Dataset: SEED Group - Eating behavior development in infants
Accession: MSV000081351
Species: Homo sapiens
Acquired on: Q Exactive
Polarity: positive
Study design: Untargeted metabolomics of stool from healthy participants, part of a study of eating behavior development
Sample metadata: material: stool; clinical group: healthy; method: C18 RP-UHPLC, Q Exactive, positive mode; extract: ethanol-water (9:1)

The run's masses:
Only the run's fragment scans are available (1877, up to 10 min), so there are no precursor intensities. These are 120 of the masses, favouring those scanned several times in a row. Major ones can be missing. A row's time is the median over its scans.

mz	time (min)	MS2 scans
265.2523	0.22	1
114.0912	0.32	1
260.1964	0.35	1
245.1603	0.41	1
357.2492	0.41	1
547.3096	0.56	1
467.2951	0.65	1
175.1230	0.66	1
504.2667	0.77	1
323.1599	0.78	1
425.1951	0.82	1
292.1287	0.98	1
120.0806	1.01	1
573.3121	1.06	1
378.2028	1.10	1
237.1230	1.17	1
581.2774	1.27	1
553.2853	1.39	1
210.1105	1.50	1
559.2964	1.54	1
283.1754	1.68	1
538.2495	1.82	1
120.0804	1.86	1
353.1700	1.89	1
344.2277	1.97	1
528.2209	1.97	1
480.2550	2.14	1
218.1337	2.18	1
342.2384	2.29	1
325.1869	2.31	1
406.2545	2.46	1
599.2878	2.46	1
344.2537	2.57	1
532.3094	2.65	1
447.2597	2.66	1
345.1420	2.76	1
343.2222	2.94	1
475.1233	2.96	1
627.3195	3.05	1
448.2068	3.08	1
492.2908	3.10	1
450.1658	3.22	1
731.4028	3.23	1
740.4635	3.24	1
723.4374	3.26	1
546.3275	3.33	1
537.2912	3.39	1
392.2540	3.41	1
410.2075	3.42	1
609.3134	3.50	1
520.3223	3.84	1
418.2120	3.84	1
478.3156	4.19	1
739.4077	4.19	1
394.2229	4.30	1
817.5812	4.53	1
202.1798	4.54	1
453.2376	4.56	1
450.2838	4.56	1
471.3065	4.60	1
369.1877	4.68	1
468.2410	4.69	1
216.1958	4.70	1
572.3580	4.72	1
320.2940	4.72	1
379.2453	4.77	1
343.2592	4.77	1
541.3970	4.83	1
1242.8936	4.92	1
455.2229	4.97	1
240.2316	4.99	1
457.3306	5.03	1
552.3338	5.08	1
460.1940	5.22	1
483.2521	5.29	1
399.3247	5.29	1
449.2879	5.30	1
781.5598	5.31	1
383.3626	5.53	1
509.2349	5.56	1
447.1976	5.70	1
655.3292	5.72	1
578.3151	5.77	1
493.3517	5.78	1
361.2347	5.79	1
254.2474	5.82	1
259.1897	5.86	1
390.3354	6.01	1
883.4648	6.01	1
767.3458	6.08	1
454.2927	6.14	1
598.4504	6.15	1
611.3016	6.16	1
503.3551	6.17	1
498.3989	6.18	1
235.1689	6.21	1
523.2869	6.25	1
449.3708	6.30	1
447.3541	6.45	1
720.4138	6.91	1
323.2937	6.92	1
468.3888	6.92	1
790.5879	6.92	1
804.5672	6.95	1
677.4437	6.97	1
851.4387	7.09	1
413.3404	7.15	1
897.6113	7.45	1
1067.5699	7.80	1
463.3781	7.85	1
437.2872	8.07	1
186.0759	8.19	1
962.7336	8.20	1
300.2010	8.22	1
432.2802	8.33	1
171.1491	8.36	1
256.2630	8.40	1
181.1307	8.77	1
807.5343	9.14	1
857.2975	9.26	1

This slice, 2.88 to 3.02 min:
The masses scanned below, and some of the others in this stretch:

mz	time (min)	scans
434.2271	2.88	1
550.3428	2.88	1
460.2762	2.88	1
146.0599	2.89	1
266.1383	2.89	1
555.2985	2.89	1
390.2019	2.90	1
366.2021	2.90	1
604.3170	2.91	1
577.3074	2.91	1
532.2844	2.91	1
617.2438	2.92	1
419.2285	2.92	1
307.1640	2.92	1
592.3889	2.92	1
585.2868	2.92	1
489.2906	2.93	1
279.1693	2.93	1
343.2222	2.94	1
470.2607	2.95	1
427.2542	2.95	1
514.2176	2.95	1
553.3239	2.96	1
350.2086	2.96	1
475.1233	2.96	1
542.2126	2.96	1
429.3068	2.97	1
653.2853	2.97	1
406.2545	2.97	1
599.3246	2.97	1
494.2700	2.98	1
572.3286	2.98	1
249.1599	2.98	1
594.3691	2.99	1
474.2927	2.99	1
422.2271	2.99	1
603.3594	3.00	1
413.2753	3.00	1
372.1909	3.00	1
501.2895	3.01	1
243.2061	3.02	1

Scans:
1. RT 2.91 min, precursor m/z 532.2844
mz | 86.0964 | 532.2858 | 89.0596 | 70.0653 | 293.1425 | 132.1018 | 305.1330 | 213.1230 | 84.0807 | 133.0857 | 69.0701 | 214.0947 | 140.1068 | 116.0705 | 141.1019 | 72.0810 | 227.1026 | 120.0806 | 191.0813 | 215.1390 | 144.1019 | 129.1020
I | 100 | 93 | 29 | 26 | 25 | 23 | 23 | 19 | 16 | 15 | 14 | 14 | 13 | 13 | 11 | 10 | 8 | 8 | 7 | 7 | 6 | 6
Low-mass fragments fit 144.1019 C7H14NO2+, 140.1068 C8H14NO+, 133.0857 C6H13O3+, 132.1018 C6H14NO2+, 120.0806 C8H10N+, 116.0705 C5H10NO2+, 89.0596 C4H9O2+, 86.0964 C5H12N+, 84.0807 C5H10N+, 72.0810 C4H10N+, 70.0653 C4H8N+, 69.0701 C5H9+.

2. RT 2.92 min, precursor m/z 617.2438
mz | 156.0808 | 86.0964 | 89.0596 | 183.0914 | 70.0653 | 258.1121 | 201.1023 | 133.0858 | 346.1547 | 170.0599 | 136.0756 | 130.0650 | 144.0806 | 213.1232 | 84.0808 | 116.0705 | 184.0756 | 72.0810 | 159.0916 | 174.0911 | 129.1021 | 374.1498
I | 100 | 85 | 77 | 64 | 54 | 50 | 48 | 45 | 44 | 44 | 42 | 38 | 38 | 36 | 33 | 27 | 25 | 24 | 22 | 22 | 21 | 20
Low-mass fragments fit 159.0916 C10H11N2+, 156.0808 C11H10N+, 144.0806 C10H10N+, 136.0756 C8H10NO+, 133.0858 C6H13O3+, 130.0650 C9H8N+, 129.1021 C6H13N2O+, 116.0705 C5H10NO2+, 89.0596 C4H9O2+, 86.0964 C5H12N+, 84.0808 C5H10N+, 72.0810 C4H10N+, 70.0653 C4H8N+.

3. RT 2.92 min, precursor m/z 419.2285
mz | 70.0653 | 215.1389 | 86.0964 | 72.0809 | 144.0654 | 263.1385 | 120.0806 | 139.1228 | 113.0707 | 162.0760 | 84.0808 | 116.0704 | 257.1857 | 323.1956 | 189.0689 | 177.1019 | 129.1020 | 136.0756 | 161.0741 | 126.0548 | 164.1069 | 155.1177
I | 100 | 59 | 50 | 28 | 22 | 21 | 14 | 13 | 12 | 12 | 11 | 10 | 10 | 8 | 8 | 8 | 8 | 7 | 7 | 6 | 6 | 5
Ion C21H31N4O5+, likely [M+H]+ of C21H30N4O5; structure open. Class: Polypeptides.
Possible structures for C21H30N4O5 [M+H]+ (probability): CC(C)C(NC(=O)C1CCCN1C(=O)C(Cc1ccccc1)NC(=O)CN)C(=O)O (in silico), p=22%; none of these, p=78%
Peak formulas, by exact mass: 70.0653 C4H8N+; 72.0809 C4H10N+; 84.0808 C5H10N+; 86.0964 C5H12N+; 113.0707 C5H9N2O+; 116.0704 C5H10NO2+; 120.0806 C8H10N+; 126.0548 C6H8NO2+; 129.1020 C6H13N2O+; 136.0756 C8H10NO+; 139.1228 C8H15N2+; 144.0654 C6H10NO3+; 155.1177 C8H15N2O+; 162.0760 C6H12NO4+; 164.1069 C10H14NO+; 177.1019 C10H13N2O+; 189.0689 C15H9+; 215.1389 C10H19N2O3+; 257.1857 C13H25N2O3+; 263.1385 C14H19N2O3+; 323.1956 C17H27N2O4+

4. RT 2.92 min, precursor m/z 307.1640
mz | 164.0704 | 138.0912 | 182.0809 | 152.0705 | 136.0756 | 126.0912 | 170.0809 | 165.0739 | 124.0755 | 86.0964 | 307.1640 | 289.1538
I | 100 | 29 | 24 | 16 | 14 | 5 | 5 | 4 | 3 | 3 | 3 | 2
The ion is C16H23N2O4+.
Peak formulas, by exact mass: 126.0912 C7H12NO+; 136.0756 C8H10NO+; 138.0912 C8H12NO+; 152.0705 C8H10NO2+; 164.0704 C9H10NO2+; 170.0809 C8H12NO3+; 182.0809 C9H12NO3+; 307.1640 precursor

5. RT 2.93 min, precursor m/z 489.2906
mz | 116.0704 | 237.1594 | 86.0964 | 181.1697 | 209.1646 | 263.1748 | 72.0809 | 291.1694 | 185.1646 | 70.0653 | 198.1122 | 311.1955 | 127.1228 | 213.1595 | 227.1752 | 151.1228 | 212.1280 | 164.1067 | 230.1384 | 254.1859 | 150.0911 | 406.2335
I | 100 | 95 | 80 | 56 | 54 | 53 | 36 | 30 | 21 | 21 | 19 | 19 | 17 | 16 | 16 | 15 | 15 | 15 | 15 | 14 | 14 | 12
Low-mass fragments fit 151.1228 C9H15N2+, 150.0911 C9H12NO+, 127.1228 C7H15N2+, 116.0704 C5H10NO2+, 86.0964 C5H12N+, 72.0809 C4H10N+, 70.0653 C4H8N+. Candidate ion formulas, none certain: C22H41N4O8+ 0.08.

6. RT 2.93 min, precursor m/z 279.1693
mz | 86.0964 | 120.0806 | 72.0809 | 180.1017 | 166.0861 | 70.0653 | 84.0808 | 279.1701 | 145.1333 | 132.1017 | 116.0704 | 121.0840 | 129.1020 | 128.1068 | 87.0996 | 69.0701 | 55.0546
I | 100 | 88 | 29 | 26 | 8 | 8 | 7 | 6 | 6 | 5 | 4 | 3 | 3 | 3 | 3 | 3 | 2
Level 3: C15H22N2O3 | [M+H]+ | H-Leu-Phe-OH or isomer | CC(C)CC(N)C(=O)NC(Cc1ccccc1)C(=O)O.
Peak formulas, by exact mass: 55.0546 C4H7+; 69.0701 C5H9+; 70.0653 C4H8N+; 72.0809 C4H10N+; 84.0808 C5H10N+; 86.0964 C5H12N+; 116.0704 C5H10NO2+; 120.0806 C8H10N+; 129.1020 C6H13N2O+; 132.1017 C6H14NO2+; 166.0861 C9H12NO2+; 279.1701 precursor

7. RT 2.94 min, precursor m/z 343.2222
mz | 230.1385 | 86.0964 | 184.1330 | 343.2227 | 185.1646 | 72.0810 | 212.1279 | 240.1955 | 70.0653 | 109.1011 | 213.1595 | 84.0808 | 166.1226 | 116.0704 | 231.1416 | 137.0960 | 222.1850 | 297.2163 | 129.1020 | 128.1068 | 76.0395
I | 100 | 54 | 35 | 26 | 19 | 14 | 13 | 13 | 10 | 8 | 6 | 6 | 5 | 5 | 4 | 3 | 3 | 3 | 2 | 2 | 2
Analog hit: diprotin A | CCC(C)C(N)C(=O)N1CCCC1C(=O)NC(C(=O)O)C(C)CC | [M+H]+ | delta +0.9840 | +O -HN. (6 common, 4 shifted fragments) Ion C17H31N2O5+, neutral C17H30N2O5. The scaffold is a hypothesis.
Peak formulas, by exact mass: 70.0653 C4H8N+; 72.0810 C4H10N+; 84.0808 C5H10N+; 86.0964 C5H12N+; 116.0704 C5H10NO2+; 129.1020 C6H13N2O+; 184.1330 C10H18NO2+; 212.1279 C11H18NO3+; 230.1385 C11H20NO4+; 343.2227 precursor

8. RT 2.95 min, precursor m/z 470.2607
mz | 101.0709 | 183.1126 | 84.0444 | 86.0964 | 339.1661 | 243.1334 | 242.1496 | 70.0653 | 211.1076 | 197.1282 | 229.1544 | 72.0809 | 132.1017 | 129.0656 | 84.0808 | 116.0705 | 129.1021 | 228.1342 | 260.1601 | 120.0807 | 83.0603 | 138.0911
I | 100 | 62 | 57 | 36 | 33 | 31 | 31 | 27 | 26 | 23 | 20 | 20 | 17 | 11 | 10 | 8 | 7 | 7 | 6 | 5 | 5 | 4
Ion C21H36N5O7+, likely [M+H]+ of C21H35N5O7; structure open. Class: Polypeptides.
Peak formulas, by exact mass: 70.0653 C4H8N+; 72.0809 C4H10N+; 83.0603 C4H7N2+; 84.0444 C4H6NO+; 84.0808 C5H10N+; 86.0964 C5H12N+; 101.0709 C4H9N2O+; 116.0705 C5H10NO2+; 120.0807 C8H10N+; 129.0656 C5H9N2O2+; 129.1021 C6H13N2O+; 132.1017 C6H14NO2+; 183.1126 C9H15N2O2+; 197.1282 C10H17N2O2+; 211.1076 C10H15N2O3+; 228.1342 C10H18N3O3+; 229.1544 C11H21N2O3+; 242.1496 C11H20N3O3+; 243.1334 C11H19N2O4+; 260.1601 C11H22N3O4+; 339.1661 C15H23N4O5+

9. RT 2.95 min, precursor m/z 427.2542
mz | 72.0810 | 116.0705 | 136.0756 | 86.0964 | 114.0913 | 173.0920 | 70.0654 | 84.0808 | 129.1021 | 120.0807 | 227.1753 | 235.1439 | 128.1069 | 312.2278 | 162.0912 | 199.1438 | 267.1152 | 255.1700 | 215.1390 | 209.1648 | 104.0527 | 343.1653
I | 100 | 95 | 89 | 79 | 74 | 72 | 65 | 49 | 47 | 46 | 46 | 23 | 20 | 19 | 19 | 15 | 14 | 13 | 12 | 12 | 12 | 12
Ion C20H35N4O6+, likely [M+H]+ of C20H34N4O6; structure open.
Peak formulas, by exact mass: 70.0654 C4H8N+; 72.0810 C4H10N+; 84.0808 C5H10N+; 86.0964 C5H12N+; 114.0913 C6H12NO+; 116.0705 C5H10NO2+; 120.0807 C8H10N+; 128.1069 C7H14NO+; 129.1021 C6H13N2O+; 136.0756 C8H10NO+; 162.0912 C10H12NO+; 173.0920 C7H13N2O3+; 199.1438 C10H19N2O2+; 209.1648 C12H21N2O+; 215.1390 C10H19N2O3+; 227.1753 C12H23N2O2+; 235.1439 C13H19N2O2+; 255.1700 C13H23N2O3+; 312.2278 C16H30N3O3+

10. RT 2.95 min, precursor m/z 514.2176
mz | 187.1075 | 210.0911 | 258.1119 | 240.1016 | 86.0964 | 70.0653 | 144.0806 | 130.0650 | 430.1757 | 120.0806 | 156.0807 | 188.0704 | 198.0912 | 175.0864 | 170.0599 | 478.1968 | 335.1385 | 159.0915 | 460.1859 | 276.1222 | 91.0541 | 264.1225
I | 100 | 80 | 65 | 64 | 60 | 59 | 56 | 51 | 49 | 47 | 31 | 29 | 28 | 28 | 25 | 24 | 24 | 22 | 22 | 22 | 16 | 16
Ion C26H32N3O8+, likely [M+H]+ of C26H31N3O8; structure open.
Peak formulas, by exact mass: 70.0653 C4H8N+; 86.0964 C5H12N+; 91.0541 C7H7+; 120.0806 C8H10N+; 130.0650 C9H8N+; 144.0806 C10H10N+; 156.0807 C11H10N+; 159.0915 C10H11N2+; 170.0599 C11H8NO+; 175.0864 C10H11N2O+; 187.1075 C8H15N2O3+; 188.0704 C11H10NO2+; 198.0912 C13H12NO+; 210.0911 C14H12NO+; 240.1016 C15H14NO2+; 258.1119 C15H16NO3+; 264.1225 C14H18NO4+; 276.1222 C15H18NO4+; 335.1385 C20H19N2O3+; 430.1757 C25H24N3O4+; 460.1859 C26H26N3O5+; 478.1968 C26H28N3O6+

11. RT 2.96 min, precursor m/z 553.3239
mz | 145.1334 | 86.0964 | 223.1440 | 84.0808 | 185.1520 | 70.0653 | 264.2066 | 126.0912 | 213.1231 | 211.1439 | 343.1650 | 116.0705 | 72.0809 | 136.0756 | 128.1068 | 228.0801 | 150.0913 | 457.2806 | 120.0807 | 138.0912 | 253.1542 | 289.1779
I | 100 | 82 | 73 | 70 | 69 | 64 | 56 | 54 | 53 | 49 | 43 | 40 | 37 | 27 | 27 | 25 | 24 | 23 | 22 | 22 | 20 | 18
Low-mass fragments fit 150.0913 C9H12NO+, 145.1334 C7H17N2O+, 138.0912 C8H12NO+, 136.0756 C8H10NO+, 128.1068 C7H14NO+, 126.0912 C7H12NO+, 120.0807 C8H10N+, 116.0705 C5H10NO2+, 86.0964 C5H12N+, 84.0808 C5H10N+, 72.0809 C4H10N+, 70.0653 C4H8N+.

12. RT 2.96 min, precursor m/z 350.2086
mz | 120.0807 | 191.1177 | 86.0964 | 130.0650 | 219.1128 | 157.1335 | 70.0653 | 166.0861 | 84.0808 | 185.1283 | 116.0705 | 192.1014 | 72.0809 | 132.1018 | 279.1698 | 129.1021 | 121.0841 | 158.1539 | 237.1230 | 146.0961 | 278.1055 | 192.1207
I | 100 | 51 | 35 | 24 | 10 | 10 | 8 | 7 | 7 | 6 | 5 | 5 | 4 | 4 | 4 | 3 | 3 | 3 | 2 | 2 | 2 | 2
Ion C18H28N3O4+, likely [M+H]+ of C18H27N3O4; structure open.
Possible structures for C18H27N3O4 [M+H]+ (probability): Ala-Phe-Leu, CC(C)CC(NC(=O)C(Cc1ccccc1)NC(=O)C(C)N)C(=O)O, p=16%; Ala-Phe-Ile, CCC(C)C(NC(=O)C(Cc1ccccc1)NC(=O)C(C)N)C(=O)O, p=12%; none of these, p=72%
Peak formulas, by exact mass: 70.0653 C4H8N+; 84.0808 C5H10N+; 86.0964 C5H12N+; 116.0705 C5H10NO2+; 120.0807 C8H10N+; 130.0650 C9H8N+; 157.1335 C8H17N2O+; 166.0861 C9H12NO2+; 185.1283 C9H17N2O2+; 191.1177 C11H15N2O+; 192.1014 C11H14NO2+; 219.1128 C12H15N2O2+

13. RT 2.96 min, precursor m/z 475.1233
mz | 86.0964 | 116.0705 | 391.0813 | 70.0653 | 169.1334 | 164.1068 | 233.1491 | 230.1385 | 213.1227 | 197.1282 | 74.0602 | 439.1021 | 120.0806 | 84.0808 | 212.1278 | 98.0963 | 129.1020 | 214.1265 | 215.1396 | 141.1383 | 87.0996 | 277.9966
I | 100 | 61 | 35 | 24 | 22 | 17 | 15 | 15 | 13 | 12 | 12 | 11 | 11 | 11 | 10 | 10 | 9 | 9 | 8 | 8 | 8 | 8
Losses from the precursor: 2 H2O to 439.1021. Low-mass fragments fit 169.1334 C9H17N2O+, 164.1068 C10H14NO+, 141.1383 C8H17N2+, 120.0806 C8H10N+, 116.0705 C5H10NO2+, 98.0963 C6H12N+, 86.0964 C5H12N+, 84.0808 C5H10N+, 74.0602 C3H8NO+, 70.0653 C4H8N+. Candidate ion formulas, none certain: C16H23N6O9S+ 0.28.

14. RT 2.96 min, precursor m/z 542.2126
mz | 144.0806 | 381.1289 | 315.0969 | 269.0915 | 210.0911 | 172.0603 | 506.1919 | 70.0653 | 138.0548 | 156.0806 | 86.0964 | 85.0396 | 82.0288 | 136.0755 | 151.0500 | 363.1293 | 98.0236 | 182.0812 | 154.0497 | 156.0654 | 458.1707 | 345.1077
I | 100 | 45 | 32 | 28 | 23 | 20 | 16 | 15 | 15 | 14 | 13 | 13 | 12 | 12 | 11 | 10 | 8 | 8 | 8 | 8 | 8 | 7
Best ion formula, uncertain: C27H32N3O9+.
Peak formulas, by exact mass: 70.0653 C4H8N+; 82.0288 C4H4NO+; 85.0396 C3H5N2O+; 86.0964 C5H12N+; 98.0236 C4H4NO2+; 136.0755 C8H10NO+; 138.0548 C7H8NO2+; 144.0806 C10H10N+; 151.0500 C7H7N2O2+; 154.0497 C7H8NO3+; 156.0654 C7H10NO3+; 156.0806 C11H10N+; 172.0603 C7H10NO4+; 182.0812 C9H12NO3+; 210.0911 C14H12NO+; 269.0915 C15H13N2O3+; 315.0969 C16H15N2O5+; 345.1077 C17H17N2O6+; 381.1289 C17H21N2O8+; 458.1707 C26H24N3O5+; 506.1919 C27H28N3O7+

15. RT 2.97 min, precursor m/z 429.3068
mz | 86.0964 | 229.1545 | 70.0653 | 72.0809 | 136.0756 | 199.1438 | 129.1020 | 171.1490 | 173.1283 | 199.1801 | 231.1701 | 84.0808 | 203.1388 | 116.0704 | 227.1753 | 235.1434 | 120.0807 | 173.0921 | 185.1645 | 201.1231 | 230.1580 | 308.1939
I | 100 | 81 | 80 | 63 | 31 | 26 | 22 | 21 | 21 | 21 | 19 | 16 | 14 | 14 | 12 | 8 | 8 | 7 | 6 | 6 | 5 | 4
Ion C21H41N4O5+, likely [M+H]+ of C21H40N4O5; structure open.
Peak formulas, by exact mass: 70.0653 C4H8N+; 72.0809 C4H10N+; 84.0808 C5H10N+; 86.0964 C5H12N+; 116.0704 C5H10NO2+; 120.0807 C8H10N+; 129.1020 C6H13N2O+; 136.0756 C8H10NO+; 171.1490 C9H19N2O+; 173.0921 C7H13N2O3+; 173.1283 C8H17N2O2+; 185.1645 C10H21N2O+; 199.1438 C10H19N2O2+; 199.1801 C11H23N2O+; 201.1231 C9H17N2O3+; 203.1388 C9H19N2O3+; 227.1753 C12H23N2O2+; 229.1545 C11H21N2O3+; 231.1701 C11H23N2O3+; 235.1434 C13H19N2O2+

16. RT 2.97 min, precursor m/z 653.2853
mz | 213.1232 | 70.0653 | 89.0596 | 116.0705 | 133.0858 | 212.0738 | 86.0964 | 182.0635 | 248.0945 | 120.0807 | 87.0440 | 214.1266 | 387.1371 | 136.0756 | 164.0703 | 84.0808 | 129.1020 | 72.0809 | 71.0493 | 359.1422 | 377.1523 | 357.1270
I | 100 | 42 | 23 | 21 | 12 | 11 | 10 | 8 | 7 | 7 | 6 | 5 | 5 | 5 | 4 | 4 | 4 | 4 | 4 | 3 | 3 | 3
Ion C30H45N4O10S+, likely [M+H]+ of C30H44N4O10S; structure open.
Possible structures for C30H44N4O10S [M+H]+ (probability): CSCCC(NCC(=O)C(O)C(O)C(O)CO)C(=O)NC(Cc1ccccc1)C(=O)N1CCCC1C(=O)N1CCCC1C(=O)O (in silico), p=22%; none of these, p=78%
Peak formulas, by exact mass: 70.0653 C4H8N+; 84.0808 C5H10N+; 86.0964 C5H12N+; 87.0440 C4H7O2+; 89.0596 C4H9O2+; 116.0705 C5H10NO2+; 120.0807 C8H10N+; 133.0858 C6H13O3+; 136.0756 C8H10NO+; 164.0703 C9H10NO2+; 182.0635 C9H12NOS+; 212.0738 C10H14NO2S+; 213.1232 C10H17N2O3+; 248.0945 C10H18NO4S+; 387.1371 C20H23N2O4S+

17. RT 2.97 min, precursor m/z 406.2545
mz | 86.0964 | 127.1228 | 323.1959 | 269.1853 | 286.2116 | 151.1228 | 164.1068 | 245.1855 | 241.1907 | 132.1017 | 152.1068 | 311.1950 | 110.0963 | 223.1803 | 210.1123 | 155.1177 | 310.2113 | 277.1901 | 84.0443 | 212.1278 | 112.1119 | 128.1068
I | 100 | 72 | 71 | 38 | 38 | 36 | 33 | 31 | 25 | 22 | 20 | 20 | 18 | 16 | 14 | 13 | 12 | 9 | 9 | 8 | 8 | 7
Best ion formula, uncertain: C18H36N3O7+.
Peak formulas, by exact mass: 84.0443 C4H6NO+; 86.0964 C5H12N+; 110.0963 C7H12N+; 112.1119 C7H14N+; 127.1228 C7H15N2+; 128.1068 C7H14NO+; 132.1017 C6H14NO2+; 151.1228 C9H15N2+; 152.1068 C9H14NO+; 155.1177 C8H15N2O+; 164.1068 C10H14NO+; 210.1123 C11H16NO3+; 212.1278 C11H18NO3+; 223.1803 C13H23N2O+; 241.1907 C13H25N2O2+; 245.1855 C12H25N2O3+; 269.1853 C14H25N2O3+; 277.1901 C16H25N2O2+; 286.2116 C14H28N3O3+; 310.2113 C16H28N3O3+; 311.1950 C16H27N2O4+; 323.1959 C17H27N2O4+

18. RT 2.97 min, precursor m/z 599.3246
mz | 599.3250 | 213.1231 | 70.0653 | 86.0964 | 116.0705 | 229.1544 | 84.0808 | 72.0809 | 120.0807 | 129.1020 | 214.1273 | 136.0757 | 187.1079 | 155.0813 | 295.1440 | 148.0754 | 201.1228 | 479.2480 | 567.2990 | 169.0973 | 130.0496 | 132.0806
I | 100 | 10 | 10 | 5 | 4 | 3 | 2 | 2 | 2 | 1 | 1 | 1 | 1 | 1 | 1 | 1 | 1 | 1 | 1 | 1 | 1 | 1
Low-mass fragments fit 169.0973 C8H13N2O2+, 155.0813 C7H11N2O2+, 136.0757 C8H10NO+, 132.0806 C9H10N+, 130.0496 C5H8NO3+, 120.0807 C8H10N+, 116.0705 C5H10NO2+, 86.0964 C5H12N+, 84.0808 C5H10N+, 72.0809 C4H10N+, 70.0653 C4H8N+. Candidate ion formulas, none certain: C23H47N6O12+ 0.12.

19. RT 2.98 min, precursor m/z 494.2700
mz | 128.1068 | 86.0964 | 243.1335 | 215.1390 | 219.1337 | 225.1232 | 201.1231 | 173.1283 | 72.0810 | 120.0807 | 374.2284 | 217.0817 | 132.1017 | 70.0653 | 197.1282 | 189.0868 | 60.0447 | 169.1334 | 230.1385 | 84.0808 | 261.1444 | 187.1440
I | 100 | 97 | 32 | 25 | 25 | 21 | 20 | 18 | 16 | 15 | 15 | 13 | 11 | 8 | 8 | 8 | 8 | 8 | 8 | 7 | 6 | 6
Ion C21H40N3O10+, likely [M+H]+ of C21H39N3O10; structure open.
Peak formulas, by exact mass: 60.0447 C2H6NO+; 70.0653 C4H8N+; 72.0810 C4H10N+; 84.0808 C5H10N+; 86.0964 C5H12N+; 120.0807 C8H10N+; 128.1068 C7H14NO+; 132.1017 C6H14NO2+; 169.1334 C9H17N2O+; 173.1283 C8H17N2O2+; 187.1440 C9H19N2O2+; 189.0868 C7H13N2O4+; 197.1282 C10H17N2O2+; 201.1231 C9H17N2O3+; 215.1390 C10H19N2O3+; 217.0817 C8H13N2O5+; 219.1337 C9H19N2O4+; 225.1232 C11H17N2O3+; 230.1385 C11H20NO4+; 243.1335 C11H19N2O4+; 261.1444 C11H21N2O5+; 374.2284 C17H32N3O6+

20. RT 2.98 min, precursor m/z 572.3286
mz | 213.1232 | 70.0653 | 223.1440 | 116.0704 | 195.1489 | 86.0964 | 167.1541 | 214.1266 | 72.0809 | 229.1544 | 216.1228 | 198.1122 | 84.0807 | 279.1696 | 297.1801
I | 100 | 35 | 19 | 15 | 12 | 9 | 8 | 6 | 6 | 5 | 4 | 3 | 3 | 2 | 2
Low-mass fragments fit 167.1541 C10H19N2+, 116.0704 C5H10NO2+, 86.0964 C5H12N+, 72.0809 C4H10N+, 70.0653 C4H8N+. Candidate ion formulas, none certain: C26H46N5O9+ 0.30.

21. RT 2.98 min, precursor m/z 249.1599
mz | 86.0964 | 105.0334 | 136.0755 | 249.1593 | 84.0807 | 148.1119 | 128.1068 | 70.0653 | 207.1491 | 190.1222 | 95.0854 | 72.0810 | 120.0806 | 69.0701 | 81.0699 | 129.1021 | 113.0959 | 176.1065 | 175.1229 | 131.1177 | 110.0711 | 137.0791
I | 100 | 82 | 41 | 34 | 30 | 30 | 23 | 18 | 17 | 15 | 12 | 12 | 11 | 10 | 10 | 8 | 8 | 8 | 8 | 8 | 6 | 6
Losses from the precursor: C2H2O to 207.1491. Low-mass fragments fit 148.1119 C10H14N+, 136.0755 C8H10NO+, 129.1021 C6H13N2O+, 128.1068 C7H14NO+, 120.0806 C8H10N+, 113.0959 C7H13O+, 95.0854 C7H11+, 86.0964 C5H12N+, 84.0807 C5H10N+, 81.0699 C6H9+, 72.0810 C4H10N+, 70.0653 C4H8N+, 69.0701 C5H9+. Candidate ion formulas, none certain: C14H21N2O2+ 0.36.

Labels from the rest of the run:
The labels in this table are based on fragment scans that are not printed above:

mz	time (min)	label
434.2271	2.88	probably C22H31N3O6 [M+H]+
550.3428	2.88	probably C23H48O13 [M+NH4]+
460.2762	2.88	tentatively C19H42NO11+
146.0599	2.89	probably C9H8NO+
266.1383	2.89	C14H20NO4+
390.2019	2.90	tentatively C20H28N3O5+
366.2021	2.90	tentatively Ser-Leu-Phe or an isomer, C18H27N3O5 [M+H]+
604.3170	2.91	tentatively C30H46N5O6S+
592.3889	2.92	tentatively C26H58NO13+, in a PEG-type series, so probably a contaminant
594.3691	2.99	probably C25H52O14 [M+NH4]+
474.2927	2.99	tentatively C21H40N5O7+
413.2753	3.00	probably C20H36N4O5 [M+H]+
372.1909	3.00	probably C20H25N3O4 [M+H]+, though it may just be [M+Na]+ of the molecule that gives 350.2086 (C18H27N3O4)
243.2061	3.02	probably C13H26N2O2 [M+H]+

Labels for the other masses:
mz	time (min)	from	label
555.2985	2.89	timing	probably [M+Na]+ of the molecule that gives 550.3428 (C23H48O13)
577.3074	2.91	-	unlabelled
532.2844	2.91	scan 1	unlabelled
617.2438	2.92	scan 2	unlabelled
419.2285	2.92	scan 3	probably C21H30N4O5 [M+H]+
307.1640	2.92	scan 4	C16H23N2O4+
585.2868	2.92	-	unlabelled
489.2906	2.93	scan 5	unlabelled
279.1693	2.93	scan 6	tentatively H-Leu-Phe-OH or an isomer, C15H22N2O3 [M+H]+
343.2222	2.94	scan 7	probably C17H30N2O5 [M+H]+
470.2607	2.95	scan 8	probably C21H35N5O7 [M+H]+
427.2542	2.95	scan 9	probably C20H34N4O6 [M+H]+
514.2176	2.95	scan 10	probably C26H31N3O8 [M+H]+
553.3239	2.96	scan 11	unlabelled
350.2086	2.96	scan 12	probably C18H27N3O4 [M+H]+
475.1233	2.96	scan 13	unlabelled
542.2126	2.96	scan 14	tentatively C27H32N3O9+
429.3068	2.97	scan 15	probably C21H40N4O5 [M+H]+
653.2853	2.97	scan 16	probably C30H44N4O10S [M+H]+
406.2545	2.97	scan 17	tentatively C18H36N3O7+
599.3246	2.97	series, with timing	probably [M+Na]+ of the molecule that gives 594.3691 (C25H52O14)
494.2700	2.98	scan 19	probably C21H39N3O10 [M+H]+
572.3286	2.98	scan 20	unlabelled
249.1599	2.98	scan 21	unlabelled
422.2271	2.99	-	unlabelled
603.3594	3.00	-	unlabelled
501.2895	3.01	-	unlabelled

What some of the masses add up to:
- At 2.88 min, 2 masses probably come from one molecule, C23H48O13: 550.3428 [M+NH4]+ and 555.2985 [M+Na]+.
- At 2.99 min, 2 masses probably come from one molecule, C25H52O14: 594.3691 [M+NH4]+ and 599.3246 [M+Na]+.